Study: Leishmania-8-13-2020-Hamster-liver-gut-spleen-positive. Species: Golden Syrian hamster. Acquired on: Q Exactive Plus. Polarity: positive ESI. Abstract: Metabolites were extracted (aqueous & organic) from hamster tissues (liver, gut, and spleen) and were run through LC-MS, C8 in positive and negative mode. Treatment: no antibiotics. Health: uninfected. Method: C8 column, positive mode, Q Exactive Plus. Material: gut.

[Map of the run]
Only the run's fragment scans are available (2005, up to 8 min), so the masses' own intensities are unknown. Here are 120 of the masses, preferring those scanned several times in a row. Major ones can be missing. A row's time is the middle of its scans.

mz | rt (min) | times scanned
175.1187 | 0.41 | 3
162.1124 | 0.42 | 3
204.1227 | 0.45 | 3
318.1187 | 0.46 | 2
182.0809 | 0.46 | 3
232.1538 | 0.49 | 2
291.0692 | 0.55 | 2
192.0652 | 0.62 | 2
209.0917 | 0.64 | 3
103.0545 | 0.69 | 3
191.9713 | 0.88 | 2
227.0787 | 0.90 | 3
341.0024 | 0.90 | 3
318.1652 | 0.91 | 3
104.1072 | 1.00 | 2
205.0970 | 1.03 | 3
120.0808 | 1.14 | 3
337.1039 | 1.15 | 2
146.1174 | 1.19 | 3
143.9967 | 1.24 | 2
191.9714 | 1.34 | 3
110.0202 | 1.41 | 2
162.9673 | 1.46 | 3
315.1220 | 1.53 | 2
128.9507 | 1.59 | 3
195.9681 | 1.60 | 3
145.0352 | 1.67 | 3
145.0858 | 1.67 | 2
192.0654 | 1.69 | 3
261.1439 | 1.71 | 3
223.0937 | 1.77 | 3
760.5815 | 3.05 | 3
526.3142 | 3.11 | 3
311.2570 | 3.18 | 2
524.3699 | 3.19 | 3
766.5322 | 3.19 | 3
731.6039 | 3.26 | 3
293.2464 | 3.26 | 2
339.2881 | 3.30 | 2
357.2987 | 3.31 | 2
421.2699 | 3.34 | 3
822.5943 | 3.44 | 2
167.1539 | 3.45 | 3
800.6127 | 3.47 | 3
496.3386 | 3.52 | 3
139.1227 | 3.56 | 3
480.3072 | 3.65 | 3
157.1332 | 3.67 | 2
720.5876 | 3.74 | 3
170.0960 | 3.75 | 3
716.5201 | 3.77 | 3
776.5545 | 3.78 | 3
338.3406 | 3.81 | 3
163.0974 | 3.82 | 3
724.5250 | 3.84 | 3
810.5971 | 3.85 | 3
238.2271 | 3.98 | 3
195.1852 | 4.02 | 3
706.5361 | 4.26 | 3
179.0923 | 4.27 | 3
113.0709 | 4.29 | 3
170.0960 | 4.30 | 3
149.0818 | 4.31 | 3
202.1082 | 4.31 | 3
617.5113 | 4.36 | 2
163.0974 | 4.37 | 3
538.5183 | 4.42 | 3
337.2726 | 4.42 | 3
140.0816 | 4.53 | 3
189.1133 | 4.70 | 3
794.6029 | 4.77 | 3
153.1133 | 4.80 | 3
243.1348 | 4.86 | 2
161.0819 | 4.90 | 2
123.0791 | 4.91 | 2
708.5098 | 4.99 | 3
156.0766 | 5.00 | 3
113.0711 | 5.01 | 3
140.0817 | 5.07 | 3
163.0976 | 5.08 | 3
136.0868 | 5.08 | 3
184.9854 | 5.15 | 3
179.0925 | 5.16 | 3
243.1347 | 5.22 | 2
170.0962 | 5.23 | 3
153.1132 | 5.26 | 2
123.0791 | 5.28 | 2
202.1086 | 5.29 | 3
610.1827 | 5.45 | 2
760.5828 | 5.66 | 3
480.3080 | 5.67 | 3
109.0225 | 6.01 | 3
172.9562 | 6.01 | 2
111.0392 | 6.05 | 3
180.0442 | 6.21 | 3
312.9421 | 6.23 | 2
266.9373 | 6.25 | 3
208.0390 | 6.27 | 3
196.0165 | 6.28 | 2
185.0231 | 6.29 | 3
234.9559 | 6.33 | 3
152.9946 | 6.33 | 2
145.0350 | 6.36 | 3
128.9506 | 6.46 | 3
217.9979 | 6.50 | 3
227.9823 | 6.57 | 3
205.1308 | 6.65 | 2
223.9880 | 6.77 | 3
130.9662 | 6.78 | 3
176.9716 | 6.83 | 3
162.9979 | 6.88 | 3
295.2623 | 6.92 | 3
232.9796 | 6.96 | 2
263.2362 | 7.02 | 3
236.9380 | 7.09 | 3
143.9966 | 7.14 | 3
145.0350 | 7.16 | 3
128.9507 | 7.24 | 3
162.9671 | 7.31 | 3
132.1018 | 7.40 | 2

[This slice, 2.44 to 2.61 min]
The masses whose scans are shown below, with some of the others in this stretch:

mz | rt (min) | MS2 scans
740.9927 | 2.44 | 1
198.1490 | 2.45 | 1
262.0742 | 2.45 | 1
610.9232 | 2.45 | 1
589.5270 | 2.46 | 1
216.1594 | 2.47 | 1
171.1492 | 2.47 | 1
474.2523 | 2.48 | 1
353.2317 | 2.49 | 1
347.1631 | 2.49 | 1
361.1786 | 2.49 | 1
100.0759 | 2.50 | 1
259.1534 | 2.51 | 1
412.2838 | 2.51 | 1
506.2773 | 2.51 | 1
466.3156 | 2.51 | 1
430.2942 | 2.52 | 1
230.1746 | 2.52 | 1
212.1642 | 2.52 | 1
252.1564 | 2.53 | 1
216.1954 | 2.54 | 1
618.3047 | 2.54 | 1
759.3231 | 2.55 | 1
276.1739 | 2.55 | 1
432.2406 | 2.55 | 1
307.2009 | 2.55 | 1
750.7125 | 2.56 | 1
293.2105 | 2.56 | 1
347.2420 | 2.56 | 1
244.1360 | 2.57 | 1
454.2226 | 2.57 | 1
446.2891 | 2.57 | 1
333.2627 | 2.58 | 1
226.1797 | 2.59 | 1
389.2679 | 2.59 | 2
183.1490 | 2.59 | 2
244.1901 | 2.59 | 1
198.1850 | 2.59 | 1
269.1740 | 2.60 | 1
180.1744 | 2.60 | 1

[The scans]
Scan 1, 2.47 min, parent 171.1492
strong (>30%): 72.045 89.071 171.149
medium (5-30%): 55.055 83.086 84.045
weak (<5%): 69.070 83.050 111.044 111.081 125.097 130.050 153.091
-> Ion C9H19N2O+, likely [M+H]+ of C9H18N2O; structure open. Confidence 0.90.
Ranked candidates for C9H18N2O [M+H]+:
0.28 3-Cyclohexyl-1,1-dimethylurea, CN(C)C(=O)NC1CCCCC1
0.72 something else
Peaks:
171.149 = C9H19N2O+ precursor
89.071 = C3H9N2O+ (C6H10 lost)
84.045 = C4H6NO+ (C5H13N lost)
83.086 = C6H11+ (C3H8N2O lost)
72.045 = C3H6NO+ (C6H13N lost)
55.055 = C4H7+

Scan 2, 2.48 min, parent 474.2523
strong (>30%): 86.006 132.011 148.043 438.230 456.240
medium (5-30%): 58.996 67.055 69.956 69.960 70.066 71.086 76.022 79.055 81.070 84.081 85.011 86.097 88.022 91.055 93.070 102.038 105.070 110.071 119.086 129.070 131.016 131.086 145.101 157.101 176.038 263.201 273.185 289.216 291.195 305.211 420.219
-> Ion C23H40NO7S+, likely [M+H]+ of C23H39NO7S; structure open. Confidence 0.86. Likely class: Carboxylic acids and derivatives.
Peaks:
305.211 = C19H29O3+
291.195 = C18H27O3+
289.216 = C19H29O2+
273.185 = C18H25O2+
263.201 = C17H27O2+
176.038 = C6H10NO3S+
157.101 = C12H13+
148.043 = C5H10NO2S+
145.101 = C11H13+
132.011 = C4H6NO2S+
131.086 = C10H11+
131.016 = C5H7O2S+
129.070 = C10H9+
119.086 = C9H11+
105.070 = C8H9+
102.038 = C4H8NS+
93.070 = C7H9+
91.055 = C7H7+
88.022 = C3H6NS+
86.097 = C5H12N+
86.006 = C3H4NS+
85.011 = C4H5S+
84.081 = C5H10N+
81.070 = C6H9+
79.055 = C6H7+
76.022 = C2H6NS+
71.086 = C5H11+
70.066 = C4H8N+
67.055 = C5H7+
58.996 = C2H3S+

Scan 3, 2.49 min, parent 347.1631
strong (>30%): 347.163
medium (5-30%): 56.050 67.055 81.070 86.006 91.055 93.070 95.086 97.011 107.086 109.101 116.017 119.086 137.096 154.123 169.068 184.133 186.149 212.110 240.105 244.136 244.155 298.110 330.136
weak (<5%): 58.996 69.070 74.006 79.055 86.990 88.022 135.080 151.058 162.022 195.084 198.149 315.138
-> Losses from the precursor: CH4O to 315.138. Fragments with one fitting formula: 119.086 C9H11+, 109.101 C8H13+, 107.086 C8H11+, 95.086 C7H11+, 93.070 C7H9+, 91.055 C7H7+, 81.070 C6H9+, 79.055 C6H7+, 69.070 C5H9+, 67.055 C5H7+, 56.050 C3H6N+. Formula: undetermined. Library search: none.

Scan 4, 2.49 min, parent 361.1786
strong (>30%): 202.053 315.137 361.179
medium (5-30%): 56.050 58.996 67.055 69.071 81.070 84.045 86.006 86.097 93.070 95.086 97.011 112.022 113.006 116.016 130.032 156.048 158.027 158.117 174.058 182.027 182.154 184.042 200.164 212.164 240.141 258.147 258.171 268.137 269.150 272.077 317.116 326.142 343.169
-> Ion formula probably C16H29N2O5S+. Confidence 0.54.
Peaks:
361.179 = C16H29N2O5S+ precursor
343.169 = C16H27N2O4S+ (H2O lost)
326.142 = C16H24NO4S+ (H2O + NH3 lost)
315.137 = C14H23N2O4S+ (C2H6O lost)
269.150 = C13H21N2O4+ (C3H8OS lost)
268.137 = C14H22NO2S+ (C2H7NO3 lost)
258.171 = C13H24NO4+
202.053 = C8H12NO3S+
200.164 = C11H22NO2+
184.042 = C8H10NO2S+
182.154 = C11H20NO+
182.027 = C8H8NO2S+
174.058 = C7H12NO2S+
158.117 = C8H16NO2+
158.027 = C6H8NO2S+
156.048 = C7H10NOS+
130.032 = C5H8NOS+
116.016 = C4H6NOS+
113.006 = C5H5OS+
112.022 = C5H6NS+
97.011 = C5H5S+
95.086 = C7H11+
93.070 = C7H9+
86.097 = C5H12N+
86.006 = C3H4NS+
84.045 = C4H6NO+
81.070 = C6H9+
69.071 = C5H9+
67.055 = C5H7+
58.996 = C2H3S+
56.050 = C3H6N+

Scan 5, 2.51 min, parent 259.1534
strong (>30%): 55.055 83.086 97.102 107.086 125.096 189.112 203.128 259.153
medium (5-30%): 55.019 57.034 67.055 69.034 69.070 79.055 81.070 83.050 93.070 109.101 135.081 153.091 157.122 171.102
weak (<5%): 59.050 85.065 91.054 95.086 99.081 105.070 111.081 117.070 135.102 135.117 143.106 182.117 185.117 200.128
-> Ion C13H23O5+, likely [M+H]+ of C13H22O5; structure open. Confidence 0.87. Likely class: Fatty Acyls.
Ranked candidates for C13H22O5 [M+H]+:
0.05 COC(=O)CCCCCCCC(=O)OCC1CO1 (in silico)
0.04 9-[(3-methyloxiran-2-yl)methoxy]-9-oxononanoic acid, CC1OC1COC(=O)CCCCCCCC(=O)O
0.03 10-(oxiran-2-ylmethoxy)-10-oxodecanoic acid, O=C(O)CCCCCCCCC(=O)OCC1CO1
0.88 something else
Peaks:
259.153 = C13H23O5+ precursor
203.128 = C10H19O4+ (C3H4O lost)
189.112 = C9H17O4+ (C4H6O lost)
171.102 = C9H15O3+ (C4H8O2 lost)
157.122 = C9H17O2+
153.091 = C9H13O2+
135.081 = C9H11O+
125.096 = C8H13O+
111.081 = C7H11O+
109.101 = C8H13+
107.086 = C8H11+
97.102 = C7H13+
93.070 = C7H9+
83.086 = C6H11+
83.050 = C5H7O+
81.070 = C6H9+
79.055 = C6H7+
69.070 = C5H9+
69.034 = C4H5O+
67.055 = C5H7+
57.034 = C3H5O+
55.055 = C4H7+
55.019 = C3H3O+

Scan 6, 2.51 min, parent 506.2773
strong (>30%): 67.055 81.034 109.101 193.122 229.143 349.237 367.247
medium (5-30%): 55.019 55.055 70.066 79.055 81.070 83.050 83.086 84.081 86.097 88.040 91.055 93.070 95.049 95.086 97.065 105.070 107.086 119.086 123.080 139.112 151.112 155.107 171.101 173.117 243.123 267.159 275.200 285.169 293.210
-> Fragments with one fitting formula: 119.086 C9H11+, 109.101 C8H13+, 107.086 C8H11+, 105.070 C8H9+, 97.065 C6H9O+, 95.086 C7H11+, 95.049 C6H7O+, 93.070 C7H9+, 91.055 C7H7+, 88.040 C3H6NO2+, 86.097 C5H12N+, 84.081 C5H10N+, 83.086 C6H11+, 83.050 C5H7O+, 81.070 C6H9+, 81.034 C5H5O+, 79.055 C6H7+, 70.066 C4H8N+, 67.055 C5H7+, 55.055 C4H7+, 55.019 C3H3O+. Candidate ion formulas, none certain: C24H44NO8S+, score 0.33. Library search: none.

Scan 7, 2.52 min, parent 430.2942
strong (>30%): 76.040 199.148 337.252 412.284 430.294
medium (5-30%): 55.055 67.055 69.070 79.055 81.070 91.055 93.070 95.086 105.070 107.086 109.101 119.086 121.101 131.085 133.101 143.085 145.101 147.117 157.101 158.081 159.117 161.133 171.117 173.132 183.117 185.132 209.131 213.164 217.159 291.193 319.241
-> [M+H-2H2O]+ of C26H43NO6, probably glycocholic acid, CC(CCC(=O)NCC(=O)O)C1CCC2C3C(O)CC4CC(O)CCC4(C)C3CC(O)C12C. Confidence 0.83. Likely class: Steroids and steroid derivatives.
Ranked candidates for C26H43NO6 [M+H-2H2O]+:
0.83 glycocholic acid, CC(CCC(=O)NCC(=O)O)C1CCC2C3C(O)CC4CC(O)CCC4(C)C3CC(O)C12C
0.17 something else
Peaks:
430.294 = C26H40NO4+ precursor
412.284 = C26H38NO3+ (H2O lost)
319.241 = C24H31+
217.159 = C15H21O+
213.164 = C16H21+
199.148 = C15H19+
185.132 = C14H17+
183.117 = C14H15+
173.132 = C13H17+
171.117 = C13H15+
161.133 = C12H17+
159.117 = C12H15+
158.081 = C7H12NO3+
157.101 = C12H13+
147.117 = C11H15+
145.101 = C11H13+
143.085 = C11H11+
133.101 = C10H13+
131.085 = C10H11+
121.101 = C9H13+
119.086 = C9H11+
109.101 = C8H13+
107.086 = C8H11+
105.070 = C8H9+
95.086 = C7H11+
93.070 = C7H9+
91.055 = C7H7+
81.070 = C6H9+
79.055 = C6H7+
76.040 = C2H6NO2+
69.070 = C5H9+
67.055 = C5H7+
55.055 = C4H7+

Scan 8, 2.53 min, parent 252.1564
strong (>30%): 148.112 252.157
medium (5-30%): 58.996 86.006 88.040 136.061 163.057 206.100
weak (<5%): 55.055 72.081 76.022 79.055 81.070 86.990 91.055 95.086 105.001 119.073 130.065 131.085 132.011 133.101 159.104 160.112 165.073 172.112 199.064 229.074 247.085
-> Ion C12H23NNaO3+, likely [M+Na]+ of C12H23NO3; structure open. Confidence 0.92. Likely class: Fatty Acyls. Another ion of the same compound would help confirm this.
Peaks:
252.157 = C12H23NNaO3+ precursor
160.112 = C11H14N+
148.112 = C10H14N+
133.101 = C10H13+
119.073 = C8H9N+•
88.040 = C3H6NO2+
79.055 = C6H7+

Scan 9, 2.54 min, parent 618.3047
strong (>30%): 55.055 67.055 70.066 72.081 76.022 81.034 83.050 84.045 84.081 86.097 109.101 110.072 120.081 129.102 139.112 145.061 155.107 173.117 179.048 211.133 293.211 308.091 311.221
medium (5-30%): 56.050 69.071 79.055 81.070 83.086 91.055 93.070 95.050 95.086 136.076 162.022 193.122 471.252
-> Ion formula probably C28H48N3O10S+. Confidence 0.55.
Ranked candidates for C28H47N3O10S [M+H]+:
0.11 CCCCCC(O)C(C=CC(=O)CCCCCCCC(=O)O)SCC(NC(=O)CCC(N)C(=O)O)C(=O)NCC(=O)O (in silico)
0.89 something else
Peaks:
311.221 = C16H29N3O3+•
308.091 = C10H18N3O6S+
211.133 = C12H19O3+
193.122 = C12H17O2+
179.048 = C5H11N2O3S+
173.117 = C9H17O3+
162.022 = C5H8NO3S+
155.107 = C9H15O2+
145.061 = C5H9N2O3+
139.112 = C9H15O+
136.076 = C8H10NO+
129.102 = C6H13N2O+
120.081 = C8H10N+
110.072 = C5H8N3+
109.101 = C8H13+
95.086 = C7H11+
95.050 = C6H7O+
93.070 = C7H9+
91.055 = C7H7+
86.097 = C5H12N+
84.081 = C5H10N+
84.045 = C4H6NO+
83.086 = C6H11+
83.050 = C5H7O+
81.070 = C6H9+
81.034 = C5H5O+
79.055 = C6H7+
76.022 = C2H6NS+
72.081 = C4H10N+
70.066 = C4H8N+
69.071 = C5H9+
67.055 = C5H7+
56.050 = C3H6N+
55.055 = C4H7+

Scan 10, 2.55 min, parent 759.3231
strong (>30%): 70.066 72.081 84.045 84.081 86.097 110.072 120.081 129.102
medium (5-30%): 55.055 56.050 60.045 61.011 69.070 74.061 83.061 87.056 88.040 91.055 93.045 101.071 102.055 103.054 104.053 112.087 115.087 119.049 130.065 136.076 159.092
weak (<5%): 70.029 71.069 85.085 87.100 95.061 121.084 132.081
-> Candidate ion formulas, none certain: C28H51N6O18+, score 0.71. Top candidate: [M+H]+ of C28H50N6O18. If C28H51N6O18+: fragment formulas: 159.092 C10H11N2+, 136.076 C8H10NO+, 132.081 C9H10N+, 130.065 C9H8N+, 129.102 C6H13N2O+, 120.081 C8H10N+, 119.049 C8H7O+, 115.087 C5H11N2O+, 112.087 C5H10N3+, 110.072 C5H8N3+, 103.054 C8H7+, 102.055 C4H8NO2+, 101.071 C4H9N2O+, 95.061 C5H7N2+, 93.045 C5H5N2+, 91.055 C7H7+, 88.040 C3H6NO2+, 87.056 C3H7N2O+, 86.097 C5H12N+, 84.081 C5H10N+, 84.045 C4H6NO+, 83.061 C4H7N2+, 74.061 C3H8NO+, 72.081 C4H10N+, 70.066 C4H8N+, 70.029 C3H4NO+, 69.070 C5H9+, 60.045 C2H6NO+, 56.050 C3H6N+, 55.055 C4H7+. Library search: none.

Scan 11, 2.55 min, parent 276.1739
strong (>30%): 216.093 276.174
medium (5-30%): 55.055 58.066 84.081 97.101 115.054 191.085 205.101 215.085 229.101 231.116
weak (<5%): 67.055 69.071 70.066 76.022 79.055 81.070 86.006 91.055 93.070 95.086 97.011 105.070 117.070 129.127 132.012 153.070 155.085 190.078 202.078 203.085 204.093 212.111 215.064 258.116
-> Neutral formula C20H21N ([M+H]+); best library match cyclobenzaprine, SMILES CN(C)CCC=C1c2ccccc2C=Cc2ccccc21. Compound class: Dibenzocycloheptenes.
Peaks:
276.174 = C20H22N+ precursor
231.116 = C18H15+ (C2H7N lost)
216.093 = C17H12+•
205.101 = C16H13+ (C4H9N lost)
203.085 = C16H11+ (C4H11N lost)
191.085 = C15H11+ (C5H11N lost)
155.085 = C12H11+
153.070 = C12H9+
117.070 = C9H9+
115.054 = C9H7+
105.070 = C8H9+
91.055 = C7H7+ benzyl/tropylium
84.081 = C5H10N+
58.066 = C3H8N+ dimethyliminium

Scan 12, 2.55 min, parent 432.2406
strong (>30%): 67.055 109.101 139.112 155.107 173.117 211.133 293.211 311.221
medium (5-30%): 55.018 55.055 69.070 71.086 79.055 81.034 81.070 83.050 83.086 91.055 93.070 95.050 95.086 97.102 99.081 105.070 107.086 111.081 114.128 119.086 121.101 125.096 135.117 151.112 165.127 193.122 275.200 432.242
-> Candidate ion formulas, none certain: C21H38NO6S+, score 0.78. Top candidate: [M+H]+ of C21H37NO6S. If C21H38NO6S+: peaks explained: 311.221 C18H31O4+, 293.211 C18H29O3+, 211.133 C12H19O3+, 193.122 C12H17O2+, 173.117 C9H17O3+, 165.127 C11H17O+, 155.107 C9H15O2+, 151.112 C10H15O+, 139.112 C9H15O+, 135.117 C10H15+, 125.096 C8H13O+, 121.101 C9H13+, 119.086 C9H11+, 114.128 C7H16N+, 111.081 C7H11O+, 109.101 C8H13+, 107.086 C8H11+, 105.070 C8H9+, 99.081 C6H11O+, 97.102 C7H13+, 95.086 C7H11+, 95.050 C6H7O+, 93.070 C7H9+, 91.055 C7H7+, 83.086 C6H11+, 83.050 C5H7O+, 81.070 C6H9+, 81.034 C5H5O+, 79.055 C6H7+, 71.086 C5H11+, 69.070 C5H9+, 67.055 C5H7+, 55.055 C4H7+, 55.018 C3H3O+. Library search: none.

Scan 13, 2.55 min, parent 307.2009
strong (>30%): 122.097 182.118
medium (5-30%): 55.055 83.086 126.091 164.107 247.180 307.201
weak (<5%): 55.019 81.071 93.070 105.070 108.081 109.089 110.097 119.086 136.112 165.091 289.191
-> Ion formula probably C17H27N2O3+. Confidence 0.51.
Peaks:
307.201 = C17H27N2O3+ precursor
247.180 = C15H23N2O+ (C2H4O2 lost)
182.118 = C10H16NO2+
164.107 = C10H14NO+
126.091 = C7H12NO+
122.097 = C8H12N+
83.086 = C6H11+
55.055 = C4H7+

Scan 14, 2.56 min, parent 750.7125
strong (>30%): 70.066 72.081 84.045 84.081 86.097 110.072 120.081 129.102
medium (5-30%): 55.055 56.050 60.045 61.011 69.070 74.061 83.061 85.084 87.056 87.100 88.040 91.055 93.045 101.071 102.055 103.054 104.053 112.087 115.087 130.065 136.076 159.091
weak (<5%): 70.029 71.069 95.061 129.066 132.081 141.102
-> Candidate ion formulas, none certain: C51H92NO2+, score 0.61. If C51H92NO2+: fragments: 103.054 C8H7+, 91.055 C7H7+, 69.070 C5H9+, 55.055 C4H7+. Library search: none.

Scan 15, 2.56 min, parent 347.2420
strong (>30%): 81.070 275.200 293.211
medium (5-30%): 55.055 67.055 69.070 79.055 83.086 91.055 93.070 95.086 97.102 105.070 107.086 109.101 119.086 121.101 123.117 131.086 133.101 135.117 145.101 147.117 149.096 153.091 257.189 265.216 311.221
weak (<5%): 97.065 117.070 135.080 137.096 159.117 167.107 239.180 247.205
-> Ion C18H35O6+, likely [M+H]+ of C18H34O6; structure open. Confidence 0.98. Likely class: Fatty Acyls.
Peaks:
311.221 = C18H31O4+ (2 H2O lost)
293.211 = C18H29O3+ (3 H2O lost)
275.200 = C18H27O2+
265.216 = C17H29O2+
247.205 = C17H27O+
167.107 = C10H15O2+
159.117 = C12H15+
153.091 = C9H13O2+
149.096 = C10H13O+
147.117 = C11H15+
145.101 = C11H13+
137.096 = C9H13O+
135.117 = C10H15+
135.080 = C9H11O+
133.101 = C10H13+
131.086 = C10H11+
123.117 = C9H15+
121.101 = C9H13+
119.086 = C9H11+
117.070 = C9H9+
109.101 = C8H13+
107.086 = C8H11+
105.070 = C8H9+
97.102 = C7H13+
97.065 = C6H9O+
95.086 = C7H11+
93.070 = C7H9+
91.055 = C7H7+
83.086 = C6H11+
81.070 = C6H9+
79.055 = C6H7+
69.070 = C5H9+
67.055 = C5H7+
55.055 = C4H7+

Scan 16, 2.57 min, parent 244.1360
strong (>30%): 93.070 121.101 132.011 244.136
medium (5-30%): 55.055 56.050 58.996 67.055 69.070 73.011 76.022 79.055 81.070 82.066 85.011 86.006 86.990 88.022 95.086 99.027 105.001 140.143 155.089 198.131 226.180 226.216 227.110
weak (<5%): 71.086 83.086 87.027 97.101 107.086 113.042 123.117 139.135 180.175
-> Ion C12H22NO2S+, likely [M+H]+ of C12H21NO2S; structure open. Confidence 0.85. Likely class: Carboxylic acids and derivatives.
Ranked candidates for C12H21NO2S [M+H]+:
0.17 CCCCCC=CCC1NC(C(=O)O)CS1 (in silico)
0.04 CC(C)=CCCC(C)C1NC(C(=O)O)CS1
0.79 something else
Peaks:
244.136 = C12H22NO2S+ precursor
227.110 = C12H19O2S+ (NH3 lost)
198.131 = C11H20NS+ (CH2O2 lost)
180.175 = C12H22N+ (O2S lost)
155.089 = C9H15S+ (C3H7NO2 lost)
140.143 = C9H18N+
132.011 = C4H6NO2S+
123.117 = C9H15+
121.101 = C9H13+
113.042 = C6H9S+
107.086 = C8H11+
105.001 = C3H5O2S+
99.027 = C5H7S+
97.101 = C7H13+
95.086 = C7H11+
93.070 = C7H9+
88.022 = C3H6NS+
87.027 = C4H7S+
86.990 = C3H3OS+
86.006 = C3H4NS+
85.011 = C4H5S+
83.086 = C6H11+
82.066 = C5H8N+
81.070 = C6H9+
79.055 = C6H7+
76.022 = C2H6NS+
73.011 = C3H5S+
71.086 = C5H11+
69.070 = C5H9+
67.055 = C5H7+
58.996 = C2H3S+
56.050 = C3H6N+
55.055 = C4H7+

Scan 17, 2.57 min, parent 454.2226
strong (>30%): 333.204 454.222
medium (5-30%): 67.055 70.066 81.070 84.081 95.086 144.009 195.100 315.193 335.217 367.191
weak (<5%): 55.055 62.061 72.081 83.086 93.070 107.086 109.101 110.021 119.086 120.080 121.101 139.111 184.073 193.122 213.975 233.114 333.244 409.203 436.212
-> Ion formula probably C21H37NNaO6S+. Confidence 0.55.
Peaks:
454.222 = C21H37NNaO6S+ precursor
409.203 = C20H34NaO5S+ (CH3NO lost)
333.204 = C18H30NaO4+
315.193 = C18H28NaO3+
233.114 = C12H18NaO3+
195.100 = C9H16NaO3+
139.111 = C9H15O+
121.101 = C9H13+
120.080 = C8H10N+
119.086 = C9H11+
110.021 = C3H5NNaO2+
109.101 = C8H13+
107.086 = C8H11+
95.086 = C7H11+
93.070 = C7H9+
84.081 = C5H10N+
83.086 = C6H11+
81.070 = C6H9+
72.081 = C4H10N+
70.066 = C4H8N+
67.055 = C5H7+
62.061 = C2H8NO+

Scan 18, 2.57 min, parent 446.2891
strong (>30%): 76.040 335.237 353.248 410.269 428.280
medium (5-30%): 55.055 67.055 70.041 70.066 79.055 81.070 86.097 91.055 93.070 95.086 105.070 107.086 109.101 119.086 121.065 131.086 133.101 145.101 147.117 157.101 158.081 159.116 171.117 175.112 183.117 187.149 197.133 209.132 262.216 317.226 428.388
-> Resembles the [M+H]+ spectrum of glycodeoxycholic acid (CC(CCC(=O)NCC(=O)O)C1CCC2C3CCC4CC(O)CCC4(C)C3CC(O)C12C, m/z 450.3214); the precursor differs by -H4. Formula C26H39NO5, [M+H]+. The formula is firmer than the structure.
Peaks:
428.280 = C26H38NO4+ (H2O lost)
410.269 = C26H36NO3+ (2 H2O lost)
335.237 = C24H31O+
317.226 = C24H29+
197.133 = C15H17+
187.149 = C14H19+
183.117 = C14H15+
171.117 = C13H15+
158.081 = C7H12NO3+
157.101 = C12H13+
147.117 = C11H15+
145.101 = C11H13+
133.101 = C10H13+
131.086 = C10H11+
119.086 = C9H11+
109.101 = C8H13+
107.086 = C8H11+
105.070 = C8H9+
95.086 = C7H11+
93.070 = C7H9+
91.055 = C7H7+
81.070 = C6H9+
79.055 = C6H7+
76.040 = C2H6NO2+
67.055 = C5H7+
55.055 = C4H7+

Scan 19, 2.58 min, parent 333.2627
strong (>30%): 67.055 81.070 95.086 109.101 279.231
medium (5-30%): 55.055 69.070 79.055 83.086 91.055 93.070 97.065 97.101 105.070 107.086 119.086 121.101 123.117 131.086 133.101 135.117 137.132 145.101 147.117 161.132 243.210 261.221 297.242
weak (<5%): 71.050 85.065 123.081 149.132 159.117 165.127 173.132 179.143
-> Ion C18H37O5+, likely [M+H]+ of C18H36O5; structure open. Confidence 0.98. Likely class: Fatty Acyls.
Ranked candidates for C18H36O5 [M+H]+:
0.05 CCCCCC(O)C(O)CC(O)CCCCCCCCC(=O)O (in silico)
0.04 9,10,13-trihydroxystearic acid, CCCCCC(O)CCC(O)C(O)CCCCCCCC(=O)O
0.03 9,12,13-trihydroxyoctadecanoic acid, CCCCCC(O)C(O)CCC(O)CCCCCCCC(=O)O (in silico)
0.88 something else
Peaks:
297.242 = C18H33O3+ (2 H2O lost)
279.231 = C18H31O2+ (3 H2O lost)
261.221 = C18H29O+
179.143 = C12H19O+
173.132 = C13H17+
165.127 = C11H17O+
161.132 = C12H17+
149.132 = C11H17+
147.117 = C11H15+
145.101 = C11H13+
137.132 = C10H17+
135.117 = C10H15+
133.101 = C10H13+
131.086 = C10H11+
123.117 = C9H15+
121.101 = C9H13+
119.086 = C9H11+
109.101 = C8H13+
107.086 = C8H11+
105.070 = C8H9+
97.101 = C7H13+
97.065 = C6H9O+
95.086 = C7H11+
93.070 = C7H9+
91.055 = C7H7+
85.065 = C5H9O+
83.086 = C6H11+
81.070 = C6H9+
79.055 = C6H7+
71.050 = C4H7O+
69.070 = C5H9+
67.055 = C5H7+
55.055 = C4H7+

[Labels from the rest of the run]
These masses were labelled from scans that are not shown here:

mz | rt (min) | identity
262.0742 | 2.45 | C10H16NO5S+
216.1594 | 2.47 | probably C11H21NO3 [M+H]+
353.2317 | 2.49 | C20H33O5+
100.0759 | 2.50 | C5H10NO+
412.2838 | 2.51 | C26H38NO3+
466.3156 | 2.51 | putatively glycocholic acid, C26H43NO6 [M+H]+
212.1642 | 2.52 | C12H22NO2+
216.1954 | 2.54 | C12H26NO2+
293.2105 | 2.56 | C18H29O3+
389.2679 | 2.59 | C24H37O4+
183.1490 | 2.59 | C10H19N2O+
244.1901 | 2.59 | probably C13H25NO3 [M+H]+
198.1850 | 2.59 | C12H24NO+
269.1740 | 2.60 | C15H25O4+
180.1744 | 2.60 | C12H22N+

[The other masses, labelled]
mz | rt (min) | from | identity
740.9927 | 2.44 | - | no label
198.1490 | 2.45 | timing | probably [M+H-H2O]+ of the molecule that gives 216.1594 (C11H21NO3)
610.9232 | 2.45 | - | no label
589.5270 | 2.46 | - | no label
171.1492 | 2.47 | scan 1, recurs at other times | probably C9H18N2O [M+H]+ (perhaps background, or a peak's tail)
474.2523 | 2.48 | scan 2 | probably C23H39NO7S [M+H]+
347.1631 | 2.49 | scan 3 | no label
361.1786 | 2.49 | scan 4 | tentatively C16H29N2O5S+
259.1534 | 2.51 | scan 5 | probably C13H22O5 [M+H]+
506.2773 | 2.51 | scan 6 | no label
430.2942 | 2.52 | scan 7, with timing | probably [M+H-2H2O]+ of the molecule that gives 466.3156 (putatively glycocholic acid)
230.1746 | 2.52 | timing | probably [M+H]+ of the molecule that gives 252.1564 (C12H23NO3)
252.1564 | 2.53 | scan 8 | probably C12H23NO3 [M+Na]+
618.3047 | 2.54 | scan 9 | tentatively C28H48N3O10S+
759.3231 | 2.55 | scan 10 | no label
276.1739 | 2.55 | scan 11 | putatively cyclobenzaprine, C20H21N [M+H]+
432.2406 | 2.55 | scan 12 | no label
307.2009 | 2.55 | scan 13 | tentatively C17H27N2O3+
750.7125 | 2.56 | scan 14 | no label
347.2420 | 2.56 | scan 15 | probably C18H34O6 [M+H]+
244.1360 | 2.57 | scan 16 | probably C12H21NO2S [M+H]+
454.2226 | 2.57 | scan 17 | tentatively C21H37NNaO6S+
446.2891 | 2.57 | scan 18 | probably C26H39NO5 [M+H]+
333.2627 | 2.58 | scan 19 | probably C18H36O5 [M+H]+
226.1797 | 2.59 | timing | probably [M+H-H2O]+ of the molecule that gives 244.1901 (C13H25NO3)

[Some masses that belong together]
- At 2.47 min, 2 masses probably come from one molecule, C11H21NO3: 216.1594 [M+H]+ and 198.1490 [M+H-H2O]+.
- At 2.51 min, 2 masses probably come from one molecule, putatively glycocholic acid (C26H43NO6): 466.3156 [M+H]+ and 430.2942 [M+H-2H2O]+.
- At 2.53 min, 2 masses probably come from one molecule, C12H23NO3: 252.1564 [M+Na]+ and 230.1746 [M+H]+.
- At 2.59 min, 2 masses probably come from one molecule, C13H25NO3: 244.1901 [M+H]+ and 226.1797 [M+H-H2O]+.